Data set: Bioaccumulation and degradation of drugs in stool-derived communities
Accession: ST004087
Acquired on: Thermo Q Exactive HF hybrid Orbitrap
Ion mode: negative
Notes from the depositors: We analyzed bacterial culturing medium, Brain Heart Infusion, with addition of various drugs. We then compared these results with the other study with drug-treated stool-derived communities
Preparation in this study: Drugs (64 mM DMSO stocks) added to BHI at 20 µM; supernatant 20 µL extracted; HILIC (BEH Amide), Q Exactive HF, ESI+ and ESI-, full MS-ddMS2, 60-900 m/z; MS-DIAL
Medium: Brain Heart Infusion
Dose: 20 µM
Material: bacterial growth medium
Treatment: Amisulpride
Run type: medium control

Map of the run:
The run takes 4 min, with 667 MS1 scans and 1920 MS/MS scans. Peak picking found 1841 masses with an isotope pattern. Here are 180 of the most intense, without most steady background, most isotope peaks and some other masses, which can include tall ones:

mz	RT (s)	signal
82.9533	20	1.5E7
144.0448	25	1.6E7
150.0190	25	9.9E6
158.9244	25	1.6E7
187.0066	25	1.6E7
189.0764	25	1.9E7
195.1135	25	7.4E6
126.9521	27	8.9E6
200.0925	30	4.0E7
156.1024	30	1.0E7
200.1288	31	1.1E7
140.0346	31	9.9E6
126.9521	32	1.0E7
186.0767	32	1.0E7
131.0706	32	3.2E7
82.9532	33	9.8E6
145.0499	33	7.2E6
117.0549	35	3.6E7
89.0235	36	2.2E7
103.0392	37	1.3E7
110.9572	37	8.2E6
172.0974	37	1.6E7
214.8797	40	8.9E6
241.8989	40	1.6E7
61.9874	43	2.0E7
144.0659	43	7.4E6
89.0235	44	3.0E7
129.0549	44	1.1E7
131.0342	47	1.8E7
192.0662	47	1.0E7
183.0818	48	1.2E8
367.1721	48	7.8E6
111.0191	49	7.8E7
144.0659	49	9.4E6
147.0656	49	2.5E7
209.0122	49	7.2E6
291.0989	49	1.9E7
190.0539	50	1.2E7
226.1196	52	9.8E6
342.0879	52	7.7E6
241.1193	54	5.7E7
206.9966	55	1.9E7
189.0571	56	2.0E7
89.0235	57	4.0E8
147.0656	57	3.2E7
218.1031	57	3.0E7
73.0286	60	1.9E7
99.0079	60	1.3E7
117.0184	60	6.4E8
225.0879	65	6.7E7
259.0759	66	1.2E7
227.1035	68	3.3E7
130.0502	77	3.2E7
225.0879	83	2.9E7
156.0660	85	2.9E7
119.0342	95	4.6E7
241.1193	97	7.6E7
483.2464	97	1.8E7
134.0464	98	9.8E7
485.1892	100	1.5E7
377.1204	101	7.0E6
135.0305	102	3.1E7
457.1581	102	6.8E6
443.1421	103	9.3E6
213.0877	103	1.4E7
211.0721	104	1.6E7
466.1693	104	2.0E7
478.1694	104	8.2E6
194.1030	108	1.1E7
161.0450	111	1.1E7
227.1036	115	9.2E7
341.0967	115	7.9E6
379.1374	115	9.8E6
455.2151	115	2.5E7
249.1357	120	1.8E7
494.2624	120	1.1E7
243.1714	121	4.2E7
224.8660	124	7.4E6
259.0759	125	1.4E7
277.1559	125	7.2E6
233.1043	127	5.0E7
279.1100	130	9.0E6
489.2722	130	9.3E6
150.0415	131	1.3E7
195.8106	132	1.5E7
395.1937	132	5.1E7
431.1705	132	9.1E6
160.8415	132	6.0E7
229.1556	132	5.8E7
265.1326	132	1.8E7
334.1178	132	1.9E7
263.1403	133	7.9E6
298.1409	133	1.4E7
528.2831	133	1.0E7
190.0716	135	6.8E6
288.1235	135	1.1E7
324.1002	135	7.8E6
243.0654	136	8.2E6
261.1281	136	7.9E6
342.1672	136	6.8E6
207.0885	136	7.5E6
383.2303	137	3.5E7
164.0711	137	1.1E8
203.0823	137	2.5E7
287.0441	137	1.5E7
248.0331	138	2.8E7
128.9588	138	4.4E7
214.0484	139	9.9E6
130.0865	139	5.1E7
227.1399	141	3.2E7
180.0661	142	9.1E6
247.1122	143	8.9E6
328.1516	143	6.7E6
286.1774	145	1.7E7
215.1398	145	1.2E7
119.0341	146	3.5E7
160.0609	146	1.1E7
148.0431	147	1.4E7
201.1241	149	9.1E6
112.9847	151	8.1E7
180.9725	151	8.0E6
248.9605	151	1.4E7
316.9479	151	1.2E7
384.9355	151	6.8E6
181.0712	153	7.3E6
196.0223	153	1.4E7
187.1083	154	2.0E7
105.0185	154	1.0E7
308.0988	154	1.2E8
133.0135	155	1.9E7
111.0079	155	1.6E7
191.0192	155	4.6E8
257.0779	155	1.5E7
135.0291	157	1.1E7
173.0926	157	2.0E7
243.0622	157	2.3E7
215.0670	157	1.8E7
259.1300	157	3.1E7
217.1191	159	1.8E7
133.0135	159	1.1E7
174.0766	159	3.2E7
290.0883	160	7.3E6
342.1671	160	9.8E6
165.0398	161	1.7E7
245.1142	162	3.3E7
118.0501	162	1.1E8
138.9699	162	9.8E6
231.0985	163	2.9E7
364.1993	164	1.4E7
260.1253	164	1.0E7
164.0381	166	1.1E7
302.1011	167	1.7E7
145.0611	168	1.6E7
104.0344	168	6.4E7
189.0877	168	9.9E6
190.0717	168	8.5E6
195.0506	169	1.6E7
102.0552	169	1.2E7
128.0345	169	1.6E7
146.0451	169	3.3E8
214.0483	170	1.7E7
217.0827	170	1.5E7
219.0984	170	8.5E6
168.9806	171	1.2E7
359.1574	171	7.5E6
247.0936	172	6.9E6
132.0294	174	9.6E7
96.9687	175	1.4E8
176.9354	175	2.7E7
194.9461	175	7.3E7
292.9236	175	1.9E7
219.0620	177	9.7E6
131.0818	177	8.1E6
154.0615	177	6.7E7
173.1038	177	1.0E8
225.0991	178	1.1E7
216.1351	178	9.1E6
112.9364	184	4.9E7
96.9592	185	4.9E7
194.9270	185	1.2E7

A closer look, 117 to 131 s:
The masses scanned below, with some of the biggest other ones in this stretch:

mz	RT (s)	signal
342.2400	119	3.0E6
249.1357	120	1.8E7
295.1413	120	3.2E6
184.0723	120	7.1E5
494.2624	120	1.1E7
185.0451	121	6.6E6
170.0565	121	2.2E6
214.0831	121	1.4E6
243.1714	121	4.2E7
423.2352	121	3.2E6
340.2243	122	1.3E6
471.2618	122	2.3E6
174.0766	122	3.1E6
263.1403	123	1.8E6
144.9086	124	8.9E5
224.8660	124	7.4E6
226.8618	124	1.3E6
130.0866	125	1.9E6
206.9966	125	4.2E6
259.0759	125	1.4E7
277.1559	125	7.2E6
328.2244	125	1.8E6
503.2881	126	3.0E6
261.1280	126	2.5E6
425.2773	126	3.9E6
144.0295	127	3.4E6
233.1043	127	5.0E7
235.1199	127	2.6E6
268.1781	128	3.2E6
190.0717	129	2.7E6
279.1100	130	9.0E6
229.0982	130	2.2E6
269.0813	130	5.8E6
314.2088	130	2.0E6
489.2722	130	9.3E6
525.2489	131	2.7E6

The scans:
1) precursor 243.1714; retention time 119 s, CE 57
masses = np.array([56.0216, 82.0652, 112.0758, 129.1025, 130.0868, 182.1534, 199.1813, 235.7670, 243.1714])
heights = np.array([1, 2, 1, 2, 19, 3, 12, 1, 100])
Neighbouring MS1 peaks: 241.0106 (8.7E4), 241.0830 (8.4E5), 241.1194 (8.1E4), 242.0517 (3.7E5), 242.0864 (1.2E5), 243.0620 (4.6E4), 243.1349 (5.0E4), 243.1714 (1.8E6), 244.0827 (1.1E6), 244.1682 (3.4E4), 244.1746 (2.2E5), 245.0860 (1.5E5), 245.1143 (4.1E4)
Ion C12H23N2O3-, likely [M-H]- of C12H24N2O3; structure open. Class: Carboxylic acids and derivatives.
Peak formulas, by exact mass:
- 243.1714 = C12H23N2O3- (precursor)
- 199.1813 = C11H23N2O- (CO2 lost)
- 182.1534 = C11H20NO- (CH3NO2 lost)
- 130.0868 = C6H12NO2- (C6H11NO lost)
- 129.1025 = C6H13N2O- (C6H10O2 lost)
- 112.0758 = C6H10NO- (C6H13NO2 lost)
- 82.0652 = C5H8N- (C7H15NO3 lost)

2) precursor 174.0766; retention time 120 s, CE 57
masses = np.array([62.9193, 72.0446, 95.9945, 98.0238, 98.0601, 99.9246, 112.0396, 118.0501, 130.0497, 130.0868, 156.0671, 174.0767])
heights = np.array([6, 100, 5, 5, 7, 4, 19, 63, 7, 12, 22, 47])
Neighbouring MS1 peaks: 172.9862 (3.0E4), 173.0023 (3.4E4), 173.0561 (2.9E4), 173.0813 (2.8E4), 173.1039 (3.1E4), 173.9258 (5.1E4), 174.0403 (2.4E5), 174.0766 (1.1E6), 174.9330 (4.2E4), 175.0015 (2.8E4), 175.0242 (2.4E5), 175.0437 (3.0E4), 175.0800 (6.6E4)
The ion is C7H12NO4-. Class: Carboxylic acids and derivatives.
Peak formulas, by exact mass:
- 174.0767 = C7H12NO4- (precursor)
- 156.0671 = C7H10NO3- (H2O lost)
- 130.0868 = C6H12NO2- (CO2 lost)
- 130.0497 = C5H8NO3- (C2H4O lost)
- 118.0501 = C4H8NO3- (C3H4O lost)
- 112.0396 = C5H6NO2- (C2H6O2 lost)
- 98.0601 = C5H8NO- (C2H4O3 lost)
- 98.0238 = C4H4NO2- (C3H8O2 lost)
- 72.0446 = C3H6NO- (C4H6O3 lost)

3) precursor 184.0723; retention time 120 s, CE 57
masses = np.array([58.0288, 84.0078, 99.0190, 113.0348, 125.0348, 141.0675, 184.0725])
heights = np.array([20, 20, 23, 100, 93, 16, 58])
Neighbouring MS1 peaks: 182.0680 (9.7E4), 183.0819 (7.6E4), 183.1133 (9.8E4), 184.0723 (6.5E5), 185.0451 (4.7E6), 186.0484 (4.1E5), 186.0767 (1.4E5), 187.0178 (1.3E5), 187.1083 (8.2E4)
The ion is C7H10N3O3-. Class: Carboxylic acids and derivatives.
Peak formulas, by exact mass:
- 184.0725 = C7H10N3O3- (precursor)
- 141.0675 = C6H9N2O2- (HNCO lost)
- 125.0348 = C5H5N2O2- (C2H5NO lost)
- 113.0348 = C4H5N2O2- (C3H5NO lost)
- 99.0190 = C3H3N2O2- (C4H7NO lost)
- 84.0078 = C3H2NO2- (C4H8N2O lost)
- 58.0288 = C2H4NO- (C5H6N2O2 lost)

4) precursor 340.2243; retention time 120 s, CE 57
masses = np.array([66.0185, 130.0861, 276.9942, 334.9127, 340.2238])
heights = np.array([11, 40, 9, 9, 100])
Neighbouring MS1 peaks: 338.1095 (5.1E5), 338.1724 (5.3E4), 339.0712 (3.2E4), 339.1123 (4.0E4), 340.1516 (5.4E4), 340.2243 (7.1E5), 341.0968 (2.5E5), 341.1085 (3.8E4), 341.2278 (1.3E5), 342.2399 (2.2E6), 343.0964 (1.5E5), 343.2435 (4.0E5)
Tentatively diprotin A, CCC(C)C(N)C(=O)N1CCCC1C(=O)NC(C(=O)O)C(C)CC or a related isomer (C17H31N3O4, [M-H]-). This scan alone may not settle the call.
Peak formulas, by exact mass:
- 340.2238 = C17H30N3O4- (precursor)
- 130.0861 = C6H12NO2-

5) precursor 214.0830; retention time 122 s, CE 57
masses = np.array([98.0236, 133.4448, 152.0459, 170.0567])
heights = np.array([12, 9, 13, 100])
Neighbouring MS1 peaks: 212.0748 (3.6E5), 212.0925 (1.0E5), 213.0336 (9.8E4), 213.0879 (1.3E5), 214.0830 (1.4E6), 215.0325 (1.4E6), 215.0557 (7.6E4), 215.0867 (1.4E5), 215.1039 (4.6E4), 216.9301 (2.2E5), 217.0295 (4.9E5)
Ion C8H12N3O4-, likely [M-H]- of C8H13N3O4; structure open.
Candidates for C8H13N3O4 [M-H]-, with the chance of each:
- CC(O)C1NC(=O)C(CC(N)=O)NC1=O (in silico) (6%)
- CC(O)C1NC(=O)CNC(=O)CNC1=O (in silico) (4%)
- not listed (90%)
Peak formulas, by exact mass:
- 170.0567 = C6H8N3O3- (C2H4O lost)
- 152.0459 = C6H6N3O2- (C2H6O2 lost)
- 98.0236 = C4H4NO2- (C4H8N2O2 lost)

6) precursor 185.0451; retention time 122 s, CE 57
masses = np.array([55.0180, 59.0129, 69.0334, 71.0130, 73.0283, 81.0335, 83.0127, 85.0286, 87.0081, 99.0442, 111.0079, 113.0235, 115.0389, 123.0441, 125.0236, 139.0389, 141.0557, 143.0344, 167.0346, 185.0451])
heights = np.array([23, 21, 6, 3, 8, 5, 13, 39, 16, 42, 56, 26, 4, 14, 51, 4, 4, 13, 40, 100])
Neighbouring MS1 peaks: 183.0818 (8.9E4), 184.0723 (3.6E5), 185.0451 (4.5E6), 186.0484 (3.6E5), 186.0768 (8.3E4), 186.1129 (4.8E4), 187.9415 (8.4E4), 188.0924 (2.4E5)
Tentative composition C8H9O5-. The call may need more than this one scan.
Peak formulas, by exact mass:
- 185.0451 = C8H9O5- (precursor)
- 167.0346 = C8H7O4- (H2O lost)
- 143.0344 = C6H7O4- (C2H2O lost)
- 141.0557 = C7H9O3- (CO2 lost)
- 139.0389 = C7H7O3- (CH2O2 lost)
- 125.0236 = C6H5O3- (C2H4O2 lost)
- 123.0441 = C7H7O2- (CH2O3 lost)
- 115.0389 = C5H7O3- (C3H2O2 lost)
- 113.0235 = C5H5O3- (C3H4O2 lost)
- 111.0079 = C5H3O3- (C3H6O2 lost)
- 99.0442 = C5H7O2- (C3H2O3 lost)
- 87.0081 = C3H3O3- (C5H6O2 lost)
- 85.0286 = C4H5O2- (C4H4O3 lost)
- 83.0127 = C4H3O2- (C4H6O3 lost)
- 81.0335 = C5H5O- (C3H4O4 lost)
- 73.0283 = C3H5O2- (C5H4O3 lost)
- 71.0130 = C3H3O2- (C5H6O3 lost)
- 69.0334 = C4H5O- (C4H4O4 lost)
- 59.0129 = C2H3O2- (C6H6O3 lost)
- 55.0180 = C3H3O- (C5H6O4 lost)

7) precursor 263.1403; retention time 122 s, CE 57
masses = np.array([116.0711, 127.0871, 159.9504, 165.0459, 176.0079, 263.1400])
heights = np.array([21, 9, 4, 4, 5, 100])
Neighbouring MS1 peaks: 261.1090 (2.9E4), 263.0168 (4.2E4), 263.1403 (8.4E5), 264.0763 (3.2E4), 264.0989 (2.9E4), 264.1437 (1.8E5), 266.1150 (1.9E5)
[M-H]- of C14H20N2O3; probably Phenylalanylvaline, CC(C)C(NC(=O)C(N)Cc1ccccc1)C(=O)O or a near isomer. Class: Carboxylic acids and derivatives. This scan alone may not settle the call.
Peak formulas, by exact mass:
- 263.1400 = C14H19N2O3- (precursor)
- 127.0871 = C6H11N2O- (C8H8O2 lost)
- 116.0711 = C5H10NO2- (C9H9NO lost)

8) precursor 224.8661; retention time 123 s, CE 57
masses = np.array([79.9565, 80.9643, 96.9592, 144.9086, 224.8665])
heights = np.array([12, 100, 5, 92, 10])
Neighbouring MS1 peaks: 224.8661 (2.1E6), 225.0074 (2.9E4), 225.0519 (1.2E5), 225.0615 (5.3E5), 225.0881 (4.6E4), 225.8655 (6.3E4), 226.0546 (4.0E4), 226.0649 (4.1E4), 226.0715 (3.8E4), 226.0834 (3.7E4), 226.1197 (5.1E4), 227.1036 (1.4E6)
Likely inorganic or metal-containing ion.

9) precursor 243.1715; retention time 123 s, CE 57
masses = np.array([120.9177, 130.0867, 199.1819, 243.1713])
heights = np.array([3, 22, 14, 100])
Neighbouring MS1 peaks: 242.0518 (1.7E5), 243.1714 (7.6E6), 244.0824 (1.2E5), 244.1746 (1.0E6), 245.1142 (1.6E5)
Ion C12H23N2O3-, likely [M-H]- of C12H24N2O3; structure open. Class: Carboxylic acids and derivatives.
Candidates for C12H24N2O3 [M-H]-, with the chance of each:
- H-Leu-Ile-OH, CCC(C)C(NC(=O)C(N)CC(C)C)C(=O)O (28%)
- Leucylleucine, CC(C)CC(N)C(=O)NC(CC(C)C)C(=O)O (8%)
- H-Ile-Leu-OH, CCC(C)C(N)C(=O)NC(CC(C)C)C(=O)O (4%)
- not listed (60%)
Peak formulas, by exact mass:
- 243.1713 = C12H23N2O3- (precursor)
- 199.1819 = C11H23N2O- (CO2 lost)
- 130.0867 = C6H12NO2- (C6H11NO lost)

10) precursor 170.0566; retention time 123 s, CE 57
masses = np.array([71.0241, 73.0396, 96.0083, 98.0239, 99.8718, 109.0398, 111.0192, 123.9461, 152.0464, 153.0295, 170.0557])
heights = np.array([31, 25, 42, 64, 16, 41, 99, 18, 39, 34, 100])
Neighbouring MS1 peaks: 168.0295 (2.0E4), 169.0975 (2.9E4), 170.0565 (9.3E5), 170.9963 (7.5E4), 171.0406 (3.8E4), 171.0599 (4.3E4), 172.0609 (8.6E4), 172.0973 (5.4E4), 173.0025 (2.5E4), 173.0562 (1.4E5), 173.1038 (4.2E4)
Elutes with scan 5, whose fragments include this mass, so it may be a piece broken off in the ion source. Going by this scan only: The ion is C6H8N3O3-. Class: Carboxylic acids and derivatives. Possibly formed in the source.
Peak formulas, by exact mass:
- 170.0557 = C6H8N3O3- (precursor)
- 153.0295 = C6H5N2O3- (NH3 lost)
- 152.0464 = C6H6N3O2- (H2O lost)
- 111.0192 = C4H3N2O2- (C2H5NO lost)
- 109.0398 = C5H5N2O- (CH3NO2 lost)
- 98.0239 = C4H4NO2- (C2H4N2O lost)
- 96.0083 = C4H2NO2- (C2H6N2O lost)
- 73.0396 = C2H5N2O- (C4H3NO2 lost)
- 71.0241 = C2H3N2O- (C4H5NO2 lost)

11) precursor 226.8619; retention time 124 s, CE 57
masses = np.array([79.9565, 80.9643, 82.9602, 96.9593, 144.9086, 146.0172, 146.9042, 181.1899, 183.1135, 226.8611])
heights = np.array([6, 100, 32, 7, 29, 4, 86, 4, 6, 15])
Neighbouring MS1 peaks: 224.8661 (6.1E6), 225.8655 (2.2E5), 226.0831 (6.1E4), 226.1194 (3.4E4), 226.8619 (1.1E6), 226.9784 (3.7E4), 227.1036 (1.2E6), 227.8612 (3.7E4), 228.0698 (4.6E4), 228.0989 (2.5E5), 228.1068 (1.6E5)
Likely inorganic or metal-containing ion. The spectrum may be mixed.

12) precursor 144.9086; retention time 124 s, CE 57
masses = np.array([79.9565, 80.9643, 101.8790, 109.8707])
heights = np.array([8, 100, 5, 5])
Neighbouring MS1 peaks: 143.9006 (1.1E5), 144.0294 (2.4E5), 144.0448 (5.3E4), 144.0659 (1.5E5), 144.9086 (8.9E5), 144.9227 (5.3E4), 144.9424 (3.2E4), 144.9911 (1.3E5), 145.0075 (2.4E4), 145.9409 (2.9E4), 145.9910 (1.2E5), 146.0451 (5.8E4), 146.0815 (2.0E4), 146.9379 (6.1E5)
Likely inorganic or metal-containing ion.

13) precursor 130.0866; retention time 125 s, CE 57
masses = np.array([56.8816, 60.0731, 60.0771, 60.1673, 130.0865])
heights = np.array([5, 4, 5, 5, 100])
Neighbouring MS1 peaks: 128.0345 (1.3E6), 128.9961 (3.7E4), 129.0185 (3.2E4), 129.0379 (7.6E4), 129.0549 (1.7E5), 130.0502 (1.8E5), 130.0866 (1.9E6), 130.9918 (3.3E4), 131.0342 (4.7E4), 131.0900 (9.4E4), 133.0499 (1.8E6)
Tentative composition C6H12NO2-. This scan alone may not settle the call.

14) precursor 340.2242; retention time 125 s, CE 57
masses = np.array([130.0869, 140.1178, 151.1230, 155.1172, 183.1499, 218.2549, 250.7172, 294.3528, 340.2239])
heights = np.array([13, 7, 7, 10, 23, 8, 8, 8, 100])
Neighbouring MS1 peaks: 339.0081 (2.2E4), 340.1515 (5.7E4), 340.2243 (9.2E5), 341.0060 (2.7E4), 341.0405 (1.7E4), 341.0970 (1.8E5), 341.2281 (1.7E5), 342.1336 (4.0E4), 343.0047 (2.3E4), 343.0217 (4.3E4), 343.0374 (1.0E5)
Tentatively diprotin A, CCC(C)C(N)C(=O)N1CCCC1C(=O)NC(C(=O)O)C(C)CC or a related isomer (C17H31N3O4, [M-H]-).
Peak formulas, by exact mass:
- 340.2239 = C17H30N3O4- (precursor)
- 183.1499 = C10H19N2O- (C7H11NO3 lost)
- 155.1172 = C8H15N2O- (C9H15NO3 lost)
- 151.1230 = C9H15N2- (C8H15NO4 lost)
- 140.1178 = C7H14N3-
- 130.0869 = C6H12NO2-

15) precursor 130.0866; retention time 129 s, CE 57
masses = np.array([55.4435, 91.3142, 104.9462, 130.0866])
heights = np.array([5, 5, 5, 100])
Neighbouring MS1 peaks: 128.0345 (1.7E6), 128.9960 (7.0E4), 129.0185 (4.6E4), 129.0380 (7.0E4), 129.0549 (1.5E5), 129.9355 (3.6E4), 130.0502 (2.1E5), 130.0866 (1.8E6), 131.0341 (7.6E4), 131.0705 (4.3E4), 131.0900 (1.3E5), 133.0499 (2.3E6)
Tentative composition C6H12NO2-. This scan alone may not settle the call.

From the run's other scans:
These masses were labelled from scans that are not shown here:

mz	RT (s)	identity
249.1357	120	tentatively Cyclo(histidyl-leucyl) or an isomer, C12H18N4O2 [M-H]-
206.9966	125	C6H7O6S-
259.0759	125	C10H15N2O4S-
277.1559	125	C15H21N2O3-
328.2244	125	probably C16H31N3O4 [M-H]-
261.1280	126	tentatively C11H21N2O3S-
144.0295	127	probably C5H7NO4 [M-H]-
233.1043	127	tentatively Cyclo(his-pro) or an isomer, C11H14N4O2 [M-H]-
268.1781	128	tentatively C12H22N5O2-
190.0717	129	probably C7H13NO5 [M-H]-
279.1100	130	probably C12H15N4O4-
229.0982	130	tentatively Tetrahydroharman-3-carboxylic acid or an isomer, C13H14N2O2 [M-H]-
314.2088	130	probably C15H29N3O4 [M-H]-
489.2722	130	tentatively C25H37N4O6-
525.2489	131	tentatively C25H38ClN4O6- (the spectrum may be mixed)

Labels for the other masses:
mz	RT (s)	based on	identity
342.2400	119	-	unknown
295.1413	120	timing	probably [M+HCOO]- of the molecule that gives 249.1357 (tentatively Cyclo(histidyl-leucyl) or an isomer)
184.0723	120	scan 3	C7H10N3O3-
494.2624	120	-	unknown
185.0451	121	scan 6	tentatively C8H9O5-
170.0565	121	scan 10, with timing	C6H8N3O3-, probably an in-source fragment of the molecule that gives 214.0831 (C8H13N3O4)
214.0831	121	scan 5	probably C8H13N3O4 [M-H]-
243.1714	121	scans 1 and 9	probably C12H24N2O3 [M-H]-
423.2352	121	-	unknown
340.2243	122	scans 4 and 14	tentatively diprotin A or an isomer, C17H31N3O4 [M-H]-
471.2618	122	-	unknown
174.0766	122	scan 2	C7H12NO4-
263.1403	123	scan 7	likely Phenylalanylvaline or an isomer, C14H20N2O3 [M-H]-
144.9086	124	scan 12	probably an inorganic or metal-containing ion
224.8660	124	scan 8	probably an inorganic or metal-containing ion
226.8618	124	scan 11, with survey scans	probably an isotope peak of 224.8660
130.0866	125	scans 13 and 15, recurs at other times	tentatively C6H12NO2- (perhaps background, or a peak's tail)
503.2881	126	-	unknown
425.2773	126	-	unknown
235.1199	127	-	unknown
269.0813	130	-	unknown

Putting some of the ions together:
- At 120 s, 2 masses probably come from one molecule, tentatively Cyclo(histidyl-leucyl) or an isomer (C12H18N4O2): 249.1357 [M-H]- and 295.1413 [M+HCOO]-.
- At 121 s, 2 masses probably come from one molecule, C8H13N3O4: 214.0831 [M-H]- and 170.0565 fragment.